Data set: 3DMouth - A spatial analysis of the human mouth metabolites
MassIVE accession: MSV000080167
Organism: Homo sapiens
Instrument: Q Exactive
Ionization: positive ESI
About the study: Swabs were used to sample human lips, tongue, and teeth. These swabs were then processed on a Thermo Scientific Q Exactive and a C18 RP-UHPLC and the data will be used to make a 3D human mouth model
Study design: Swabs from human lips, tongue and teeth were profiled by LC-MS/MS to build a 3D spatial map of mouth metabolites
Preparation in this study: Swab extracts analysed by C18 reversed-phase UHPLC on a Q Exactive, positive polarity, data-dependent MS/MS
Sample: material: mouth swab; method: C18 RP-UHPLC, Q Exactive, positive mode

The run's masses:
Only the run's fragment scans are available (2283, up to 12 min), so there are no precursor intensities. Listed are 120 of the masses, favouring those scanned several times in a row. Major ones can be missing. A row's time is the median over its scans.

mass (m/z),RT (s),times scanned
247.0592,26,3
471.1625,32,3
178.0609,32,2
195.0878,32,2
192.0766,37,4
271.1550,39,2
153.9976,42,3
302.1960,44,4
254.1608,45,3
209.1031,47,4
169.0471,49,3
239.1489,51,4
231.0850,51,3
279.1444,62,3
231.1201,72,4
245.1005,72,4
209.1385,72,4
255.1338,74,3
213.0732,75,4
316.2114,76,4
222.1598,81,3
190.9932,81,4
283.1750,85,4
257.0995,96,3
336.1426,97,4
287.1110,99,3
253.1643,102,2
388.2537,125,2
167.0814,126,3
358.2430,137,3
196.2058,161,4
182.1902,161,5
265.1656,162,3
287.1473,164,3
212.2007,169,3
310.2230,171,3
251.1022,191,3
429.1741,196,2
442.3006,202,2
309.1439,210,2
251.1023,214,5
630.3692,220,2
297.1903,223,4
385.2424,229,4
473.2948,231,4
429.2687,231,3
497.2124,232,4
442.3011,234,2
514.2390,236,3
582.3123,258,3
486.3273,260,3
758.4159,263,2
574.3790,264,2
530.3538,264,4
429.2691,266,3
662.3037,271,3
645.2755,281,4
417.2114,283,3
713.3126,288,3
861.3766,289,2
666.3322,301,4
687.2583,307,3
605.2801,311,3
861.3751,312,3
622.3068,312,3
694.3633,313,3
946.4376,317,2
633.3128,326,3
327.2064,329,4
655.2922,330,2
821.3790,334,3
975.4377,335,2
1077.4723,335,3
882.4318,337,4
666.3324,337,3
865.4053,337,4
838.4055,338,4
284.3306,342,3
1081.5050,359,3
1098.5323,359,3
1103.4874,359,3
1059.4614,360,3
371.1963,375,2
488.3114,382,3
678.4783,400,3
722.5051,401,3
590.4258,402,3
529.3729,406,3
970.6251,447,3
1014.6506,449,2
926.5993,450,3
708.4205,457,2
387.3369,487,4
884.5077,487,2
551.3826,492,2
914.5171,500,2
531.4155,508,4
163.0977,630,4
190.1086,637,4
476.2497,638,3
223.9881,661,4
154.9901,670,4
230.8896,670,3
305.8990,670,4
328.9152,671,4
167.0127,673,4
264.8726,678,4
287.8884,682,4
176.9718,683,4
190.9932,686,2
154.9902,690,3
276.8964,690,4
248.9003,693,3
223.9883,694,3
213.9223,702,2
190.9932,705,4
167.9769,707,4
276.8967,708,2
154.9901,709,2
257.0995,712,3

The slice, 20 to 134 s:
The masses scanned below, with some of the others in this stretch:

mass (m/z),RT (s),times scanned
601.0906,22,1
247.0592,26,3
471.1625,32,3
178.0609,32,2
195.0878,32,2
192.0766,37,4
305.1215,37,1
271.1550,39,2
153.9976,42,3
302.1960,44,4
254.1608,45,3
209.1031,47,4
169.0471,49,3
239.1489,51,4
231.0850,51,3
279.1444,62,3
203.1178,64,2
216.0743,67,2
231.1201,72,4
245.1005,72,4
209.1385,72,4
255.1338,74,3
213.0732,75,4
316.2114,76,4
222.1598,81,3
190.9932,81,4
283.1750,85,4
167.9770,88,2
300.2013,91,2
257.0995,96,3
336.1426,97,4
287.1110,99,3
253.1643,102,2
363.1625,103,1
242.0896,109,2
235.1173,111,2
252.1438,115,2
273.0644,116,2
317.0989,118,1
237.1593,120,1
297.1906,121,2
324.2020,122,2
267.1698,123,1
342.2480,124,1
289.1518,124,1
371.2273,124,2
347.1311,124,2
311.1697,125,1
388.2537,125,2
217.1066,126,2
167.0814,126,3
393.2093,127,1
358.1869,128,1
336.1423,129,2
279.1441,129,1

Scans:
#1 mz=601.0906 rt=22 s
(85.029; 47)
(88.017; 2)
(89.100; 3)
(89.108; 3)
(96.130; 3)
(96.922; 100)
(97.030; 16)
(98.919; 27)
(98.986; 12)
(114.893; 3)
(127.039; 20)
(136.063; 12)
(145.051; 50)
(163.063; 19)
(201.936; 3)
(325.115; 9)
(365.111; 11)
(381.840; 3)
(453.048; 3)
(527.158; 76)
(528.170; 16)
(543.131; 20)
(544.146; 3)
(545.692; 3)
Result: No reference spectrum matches. Formula: undetermined. Fragments with one fitting formula: 97.030 C5H5O2+, 85.029 C4H5O2+.

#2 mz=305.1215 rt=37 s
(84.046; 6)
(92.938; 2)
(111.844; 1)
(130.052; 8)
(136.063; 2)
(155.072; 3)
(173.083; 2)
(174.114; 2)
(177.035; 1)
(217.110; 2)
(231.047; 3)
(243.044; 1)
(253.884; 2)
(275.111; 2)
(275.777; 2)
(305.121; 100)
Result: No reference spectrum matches. Formula: undetermined. Neutral losses: CH2O to 275.111. Fragments with one fitting formula: 84.046 C4H6NO+.

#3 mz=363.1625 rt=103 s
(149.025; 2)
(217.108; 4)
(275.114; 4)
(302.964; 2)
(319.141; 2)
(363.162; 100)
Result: C16H27O9+; most likely C16H26O9 as [M+H]+. No structure assigned. Confidence 0.89. Likely class: Carboxylic acids and derivatives. A better scan would help confirm this.
Structure candidates for C16H26O9 [M+H]+, most likely first: 0.45 O=C(O)CCCCC(=O)OCCOCCOC(=O)CCCCC(=O)O | 0.55 something else
Peaks: 149.025 C8H5O3+ | 217.108 C10H17O5+ | 275.114 C12H19O7+ (C4H8O2 lost) | 319.141 C14H23O8+ (C2H4O lost) | 363.162 C16H27O9+ precursor

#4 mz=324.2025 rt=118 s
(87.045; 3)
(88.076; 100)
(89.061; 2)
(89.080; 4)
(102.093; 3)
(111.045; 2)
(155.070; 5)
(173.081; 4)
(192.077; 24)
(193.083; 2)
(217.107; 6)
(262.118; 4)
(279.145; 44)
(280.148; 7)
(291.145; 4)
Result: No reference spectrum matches. Formula candidates: C14H30NO7+, score 0.41. Neutral losses: C2H7N to 279.145. Fragments with one fitting formula: 88.076 C4H10NO+.

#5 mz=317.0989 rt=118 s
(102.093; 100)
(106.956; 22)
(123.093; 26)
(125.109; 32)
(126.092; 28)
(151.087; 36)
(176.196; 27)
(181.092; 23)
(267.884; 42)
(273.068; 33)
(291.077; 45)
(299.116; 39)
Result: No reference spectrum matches. Formula: undetermined. Fragments with one fitting formula: 125.109 C7H13N2+, 123.093 C7H11N2+.

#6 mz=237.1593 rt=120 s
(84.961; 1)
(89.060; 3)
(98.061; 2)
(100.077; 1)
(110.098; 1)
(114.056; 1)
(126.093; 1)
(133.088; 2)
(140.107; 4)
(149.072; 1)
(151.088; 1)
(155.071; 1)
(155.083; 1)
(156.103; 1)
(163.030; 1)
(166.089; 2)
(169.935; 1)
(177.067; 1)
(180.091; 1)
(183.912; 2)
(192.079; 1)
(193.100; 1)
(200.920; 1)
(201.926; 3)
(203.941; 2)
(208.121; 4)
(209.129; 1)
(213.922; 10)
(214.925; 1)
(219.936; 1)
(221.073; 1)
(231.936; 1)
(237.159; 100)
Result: Best ion formula, uncertain: C13H21N2O2+. A better scan would help confirm this.

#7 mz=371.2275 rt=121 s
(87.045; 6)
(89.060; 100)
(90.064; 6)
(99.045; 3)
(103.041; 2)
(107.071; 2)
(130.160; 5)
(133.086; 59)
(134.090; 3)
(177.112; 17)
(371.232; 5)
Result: [M+H]+ of C16H34O9: Octaethylene glycol, OCCOCCOCCOCCOCCOCCOCCOCCO. Confidence 0.91. Likely class: Organooxygen compounds.
Structure candidates for C16H34O9 [M+H]+, most likely first: 0.91 Octaethylene glycol, OCCOCCOCCOCCOCCOCCOCCOCCO | 0.09 something else
Peaks: 87.045 C4H7O2+ | 89.060 C4H9O2+ (piece *CCOCCO) | 177.112 C8H17O4+ (piece *CCOCCOCCOCCO) | 371.232 C16H35O9+ precursor

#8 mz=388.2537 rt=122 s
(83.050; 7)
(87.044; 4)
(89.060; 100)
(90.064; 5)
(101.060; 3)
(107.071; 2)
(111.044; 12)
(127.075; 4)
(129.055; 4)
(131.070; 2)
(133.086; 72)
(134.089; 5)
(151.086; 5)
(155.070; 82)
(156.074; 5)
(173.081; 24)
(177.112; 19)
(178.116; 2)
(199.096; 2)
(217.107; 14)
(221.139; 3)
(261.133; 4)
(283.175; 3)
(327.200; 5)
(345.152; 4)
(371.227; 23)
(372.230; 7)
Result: Comes out with scan 7, and together they fit one molecule, C16H34O9, as [M+H]+ there and [M+NH4]+ here. Tentatively Octaethylene glycol, OCCOCCOCCOCCOCCOCCOCCOCCO (C16H34O9, [M+NH4]+). Confidence 0.54. Likely class: Organooxygen compounds.
Structure candidates for C16H34O9 [M+NH4]+, most likely first: 0.54 Octaethylene glycol, OCCOCCOCCOCCOCCOCCOCCOCCO | 0.46 something else
Peaks: 83.050 C5H7O+ | 89.060 C4H9O2+ | 111.044 C6H7O2+ | 129.055 C6H9O3+ | 173.081 C8H13O4+ | 177.112 C8H17O4+ | 327.200 C14H31O8+ (C2H7NO lost) | 371.227 C16H35O9+ (NH3 lost)

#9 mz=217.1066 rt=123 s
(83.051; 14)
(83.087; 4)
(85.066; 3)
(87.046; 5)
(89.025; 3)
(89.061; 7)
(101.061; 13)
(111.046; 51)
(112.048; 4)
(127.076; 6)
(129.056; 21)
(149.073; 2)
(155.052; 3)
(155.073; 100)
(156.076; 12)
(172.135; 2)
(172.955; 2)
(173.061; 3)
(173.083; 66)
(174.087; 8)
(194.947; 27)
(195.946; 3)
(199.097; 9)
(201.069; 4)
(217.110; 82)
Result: Best ion formula, uncertain: C10H17O5+. A better scan would help confirm this. Some main peaks are unassigned, so the spectrum may be mixed.

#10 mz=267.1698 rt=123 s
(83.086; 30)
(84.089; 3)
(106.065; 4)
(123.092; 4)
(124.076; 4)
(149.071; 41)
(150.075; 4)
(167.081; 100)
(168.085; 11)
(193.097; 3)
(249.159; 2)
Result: Best ion formula, uncertain: C14H23N2O3+. Confidence 0.86.
Peaks: 83.086 C6H11+ | 106.065 C7H8N+ | 149.071 C8H9N2O+ | 167.081 C8H11N2O2+

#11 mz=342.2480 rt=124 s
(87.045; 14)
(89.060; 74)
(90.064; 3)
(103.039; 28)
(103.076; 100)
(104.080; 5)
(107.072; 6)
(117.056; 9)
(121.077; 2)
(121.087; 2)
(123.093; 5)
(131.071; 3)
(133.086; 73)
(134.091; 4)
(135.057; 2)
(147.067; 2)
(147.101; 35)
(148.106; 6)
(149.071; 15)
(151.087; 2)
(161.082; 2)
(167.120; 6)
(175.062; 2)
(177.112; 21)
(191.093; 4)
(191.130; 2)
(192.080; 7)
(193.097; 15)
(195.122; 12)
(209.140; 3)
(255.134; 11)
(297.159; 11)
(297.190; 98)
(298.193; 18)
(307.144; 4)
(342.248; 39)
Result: C15H36NO7+; most likely C15H32O7 as [M+NH4]+. No structure assigned. A better scan would help confirm this. Confidence 0.72.
Peaks: 87.045 C4H7O2+ | 89.060 C4H9O2+ | 103.039 C4H7O3+ | 103.076 C5H11O2+ | 107.072 C4H11O3+ | 117.056 C5H9O3+ | 147.101 C7H15O3+ | 177.112 C8H17O4+ | 195.122 C8H19O5+ | 297.190 C13H29O7+ (C2H7N lost) | 342.248 C15H36NO7+ precursor

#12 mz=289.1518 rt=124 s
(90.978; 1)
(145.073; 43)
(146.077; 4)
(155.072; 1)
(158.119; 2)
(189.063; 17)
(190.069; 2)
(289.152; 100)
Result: Best ion formula, uncertain: C14H22N2NaO3+. Confidence 0.69.
Peaks: 145.073 C7H10N2Na+ | 158.119 C8H16NO2+ | 189.063 C8H10N2NaO2+ | 289.152 C14H22N2NaO3+ precursor

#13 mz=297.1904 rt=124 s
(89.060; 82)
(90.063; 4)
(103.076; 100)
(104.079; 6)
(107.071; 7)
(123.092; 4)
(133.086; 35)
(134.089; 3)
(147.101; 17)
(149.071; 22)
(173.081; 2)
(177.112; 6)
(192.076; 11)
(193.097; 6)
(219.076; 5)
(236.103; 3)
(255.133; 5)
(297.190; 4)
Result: [M+H]+ of C13H28O7; a weak lead is hexaethylene glycol monomethyl ether, COCCOCCOCCOCCOCCOCCO or something close to it. Confidence 0.52. Likely class: Organooxygen compounds.
Structure candidates for C13H28O7 [M+H]+, most likely first: 0.45 hexaethylene glycol monomethyl ether, COCCOCCOCCOCCOCCOCCO | 0.55 something else
Peaks: 89.060 C4H9O2+ | 103.076 C5H11O2+ | 107.071 C4H11O3+ | 147.101 C7H15O3+ | 177.112 C8H17O4+ | 297.190 C13H29O7+ precursor

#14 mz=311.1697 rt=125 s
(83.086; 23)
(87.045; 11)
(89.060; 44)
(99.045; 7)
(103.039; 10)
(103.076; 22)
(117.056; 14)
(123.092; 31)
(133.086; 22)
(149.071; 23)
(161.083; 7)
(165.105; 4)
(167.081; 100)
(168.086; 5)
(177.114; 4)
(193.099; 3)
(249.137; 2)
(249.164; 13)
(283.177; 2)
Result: Best ion formula, uncertain: C13H27O8+. Some main peaks are unassigned, so the spectrum may be mixed.

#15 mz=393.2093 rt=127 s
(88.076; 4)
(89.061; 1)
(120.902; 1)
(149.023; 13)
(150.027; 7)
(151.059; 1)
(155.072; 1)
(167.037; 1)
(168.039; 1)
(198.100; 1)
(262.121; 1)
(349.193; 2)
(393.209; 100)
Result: Elutes with scan 7, and together they fit one molecule, C16H34O9, as [M+H]+ there and [M+Na]+ here. That would make the ion C16H34NaO9+.

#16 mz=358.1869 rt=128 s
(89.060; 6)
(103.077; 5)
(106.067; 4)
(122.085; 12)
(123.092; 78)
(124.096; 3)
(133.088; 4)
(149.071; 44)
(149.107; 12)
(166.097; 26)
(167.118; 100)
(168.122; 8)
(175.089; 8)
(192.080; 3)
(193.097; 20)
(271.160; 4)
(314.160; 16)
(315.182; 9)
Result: C18H24N5O3+; most likely C18H23N5O3 as [M+H]+. No structure assigned. Confidence 0.87.
Peaks: 103.077 C5H11O2+ | 123.092 C7H11N2+ | 149.071 C8H9N2O+ | 149.107 C9H13N2+ | 166.097 C8H12N3O+ | 167.118 C9H15N2O+ | 193.097 C10H13N2O2+ | 314.160 C16H20N5O2+ (C2H4O lost) | 315.182 C17H23N4O2+ (HNCO lost)

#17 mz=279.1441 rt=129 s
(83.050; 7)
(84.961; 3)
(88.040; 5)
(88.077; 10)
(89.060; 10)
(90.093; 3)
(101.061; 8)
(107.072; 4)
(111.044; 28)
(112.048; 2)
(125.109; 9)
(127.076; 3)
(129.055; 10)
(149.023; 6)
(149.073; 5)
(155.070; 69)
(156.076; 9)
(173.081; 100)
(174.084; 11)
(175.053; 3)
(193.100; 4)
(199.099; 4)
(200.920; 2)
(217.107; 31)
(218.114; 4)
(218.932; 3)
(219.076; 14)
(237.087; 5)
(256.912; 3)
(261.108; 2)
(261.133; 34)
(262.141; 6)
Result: [M+H]+ of C12H22O7; a weak lead is O=C(CCCCC(=O)OCCOCCO)OCCO or something close to it. Confidence 0.52. Likely class: Fatty Acyls.
Structure candidates for C12H22O7 [M+H]+, most likely first: 0.27 O=C(CCCCC(=O)OCCOCCO)OCCO | 0.03 6-[2-[2-(2-hydroxyethoxy)ethoxy]ethoxy]-6-oxohexanoic acid, O=C(O)CCCCC(=O)OCCOCCOCCO | 0.70 something else
Peaks: 83.050 C5H7O+ | 89.060 C4H9O2+ | 101.061 C5H9O2+ | 107.072 C4H11O3+ | 111.044 C6H7O2+ | 129.055 C6H9O3+ | 149.023 C8H5O3+ | 173.081 C8H13O4+ | 217.107 C10H17O5+ (C2H6O2 lost) | 261.133 C12H21O6+ (H2O lost)

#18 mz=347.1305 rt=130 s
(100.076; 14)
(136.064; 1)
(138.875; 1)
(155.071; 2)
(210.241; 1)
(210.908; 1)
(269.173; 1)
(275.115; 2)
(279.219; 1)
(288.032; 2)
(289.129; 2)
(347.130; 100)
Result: Best ion formula, uncertain: C13H24NaO9+. Another ion of the same compound would help confirm this.

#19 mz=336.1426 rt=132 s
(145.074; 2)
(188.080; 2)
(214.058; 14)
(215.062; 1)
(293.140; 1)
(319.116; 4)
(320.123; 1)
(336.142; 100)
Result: C16H19N5NaO2+; most likely C16H19N5O2 as [M+Na]+. No structure assigned. Confidence 0.82.
Peaks: 188.080 C8H11N3NaO+ | 214.058 C9H9N3NaO2+ | 293.140 C15H18N4NaO+ (HNCO lost) | 319.116 C16H16N4NaO2+ (NH3 lost) | 336.142 C16H19N5NaO2+ precursor

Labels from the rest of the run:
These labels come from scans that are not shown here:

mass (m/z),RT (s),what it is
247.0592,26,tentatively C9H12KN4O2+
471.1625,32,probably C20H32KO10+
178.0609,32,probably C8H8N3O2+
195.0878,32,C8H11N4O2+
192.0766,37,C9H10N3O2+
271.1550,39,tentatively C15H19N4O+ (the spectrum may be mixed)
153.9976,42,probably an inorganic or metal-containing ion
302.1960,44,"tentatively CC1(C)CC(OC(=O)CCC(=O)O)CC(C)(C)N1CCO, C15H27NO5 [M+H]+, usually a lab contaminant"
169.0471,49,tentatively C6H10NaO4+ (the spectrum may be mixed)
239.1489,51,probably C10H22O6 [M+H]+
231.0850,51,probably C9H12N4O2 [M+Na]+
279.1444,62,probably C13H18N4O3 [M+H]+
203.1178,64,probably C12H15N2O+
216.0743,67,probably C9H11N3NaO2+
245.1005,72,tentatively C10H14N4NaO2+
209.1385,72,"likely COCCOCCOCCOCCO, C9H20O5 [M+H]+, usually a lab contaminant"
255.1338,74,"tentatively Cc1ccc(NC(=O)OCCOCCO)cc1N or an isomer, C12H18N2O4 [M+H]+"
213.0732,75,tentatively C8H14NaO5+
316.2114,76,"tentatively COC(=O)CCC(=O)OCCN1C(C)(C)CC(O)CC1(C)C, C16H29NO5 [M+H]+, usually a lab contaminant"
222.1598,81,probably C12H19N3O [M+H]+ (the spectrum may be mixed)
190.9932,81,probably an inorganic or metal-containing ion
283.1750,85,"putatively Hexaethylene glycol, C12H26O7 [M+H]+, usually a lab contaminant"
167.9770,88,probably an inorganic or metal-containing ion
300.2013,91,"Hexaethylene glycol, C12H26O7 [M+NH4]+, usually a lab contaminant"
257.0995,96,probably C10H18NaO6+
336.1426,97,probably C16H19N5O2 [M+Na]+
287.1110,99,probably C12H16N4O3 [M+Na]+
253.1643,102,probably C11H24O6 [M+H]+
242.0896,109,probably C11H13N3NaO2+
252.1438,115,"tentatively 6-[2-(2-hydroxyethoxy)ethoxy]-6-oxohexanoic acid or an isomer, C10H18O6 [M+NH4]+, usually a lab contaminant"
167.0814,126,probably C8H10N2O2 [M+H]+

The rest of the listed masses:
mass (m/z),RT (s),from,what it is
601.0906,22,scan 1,not assigned
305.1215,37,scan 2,not assigned
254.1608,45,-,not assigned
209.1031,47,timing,probably [M+H]+ of the molecule that gives 231.0850 (C9H12N4O2)
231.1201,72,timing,"probably [M+Na]+ of the molecule that gives 209.1385 (likely COCCOCCOCCOCCO), usually a lab contaminant"
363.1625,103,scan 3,probably C16H26O9 [M+H]+
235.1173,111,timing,"probably [M+H]+ of the molecule that gives 252.1438 (C10H18O6), usually a lab contaminant"
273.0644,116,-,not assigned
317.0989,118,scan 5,not assigned
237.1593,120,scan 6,tentatively C13H21N2O2+
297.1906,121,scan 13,"tentatively hexaethylene glycol monomethyl ether or an isomer, C13H28O7 [M+H]+, usually a lab contaminant"
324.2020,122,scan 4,not assigned
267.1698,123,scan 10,tentatively C14H23N2O3+
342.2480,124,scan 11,"probably C15H32O7 [M+NH4]+, in a PEG-type series, so probably a contaminant"
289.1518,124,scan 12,tentatively C14H22N2NaO3+
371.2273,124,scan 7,"Octaethylene glycol, C16H34O9 [M+H]+, usually a lab contaminant"
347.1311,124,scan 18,tentatively C13H24NaO9+
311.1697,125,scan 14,tentatively C13H27O8+ (the spectrum may be mixed)
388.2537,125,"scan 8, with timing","probably [M+NH4]+ of the molecule that gives 371.2273 (Octaethylene glycol), usually a lab contaminant"
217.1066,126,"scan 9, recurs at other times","tentatively C10H17O5+ (the spectrum may be mixed) (perhaps background, or a peak's tail)"
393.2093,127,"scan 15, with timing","probably [M+Na]+ of the molecule that gives 371.2273 (Octaethylene glycol), usually a lab contaminant"
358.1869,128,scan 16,probably C18H23N5O3 [M+H]+
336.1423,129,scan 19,probably C16H19N5O2 [M+Na]+
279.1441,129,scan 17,"tentatively O=C(CCCCC(=O)OCCOCCO)OCCO or an isomer, C12H22O7 [M+H]+, usually a lab contaminant"

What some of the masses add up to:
- At 51 s, 2 masses probably come from one molecule, C9H12N4O2: 231.0850 [M+Na]+ and 209.1031 [M+H]+.
- At 72 s, 2 masses probably come from one molecule, likely COCCOCCOCCOCCO (C9H20O5), usually a lab contaminant: 209.1385 [M+H]+ and 231.1201 [M+Na]+.
- At 115 s, 2 masses probably come from one molecule, tentatively 6-[2-(2-hydroxyethoxy)ethoxy]-6-oxohexanoic acid or an isomer (C10H18O6), usually a lab contaminant: 252.1438 [M+NH4]+ and 235.1173 [M+H]+.
- At 124 s, 3 masses probably come from one molecule, Octaethylene glycol (C16H34O9), usually a lab contaminant: 371.2273 [M+H]+, 393.2093 [M+Na]+ and 388.2537 [M+NH4]+.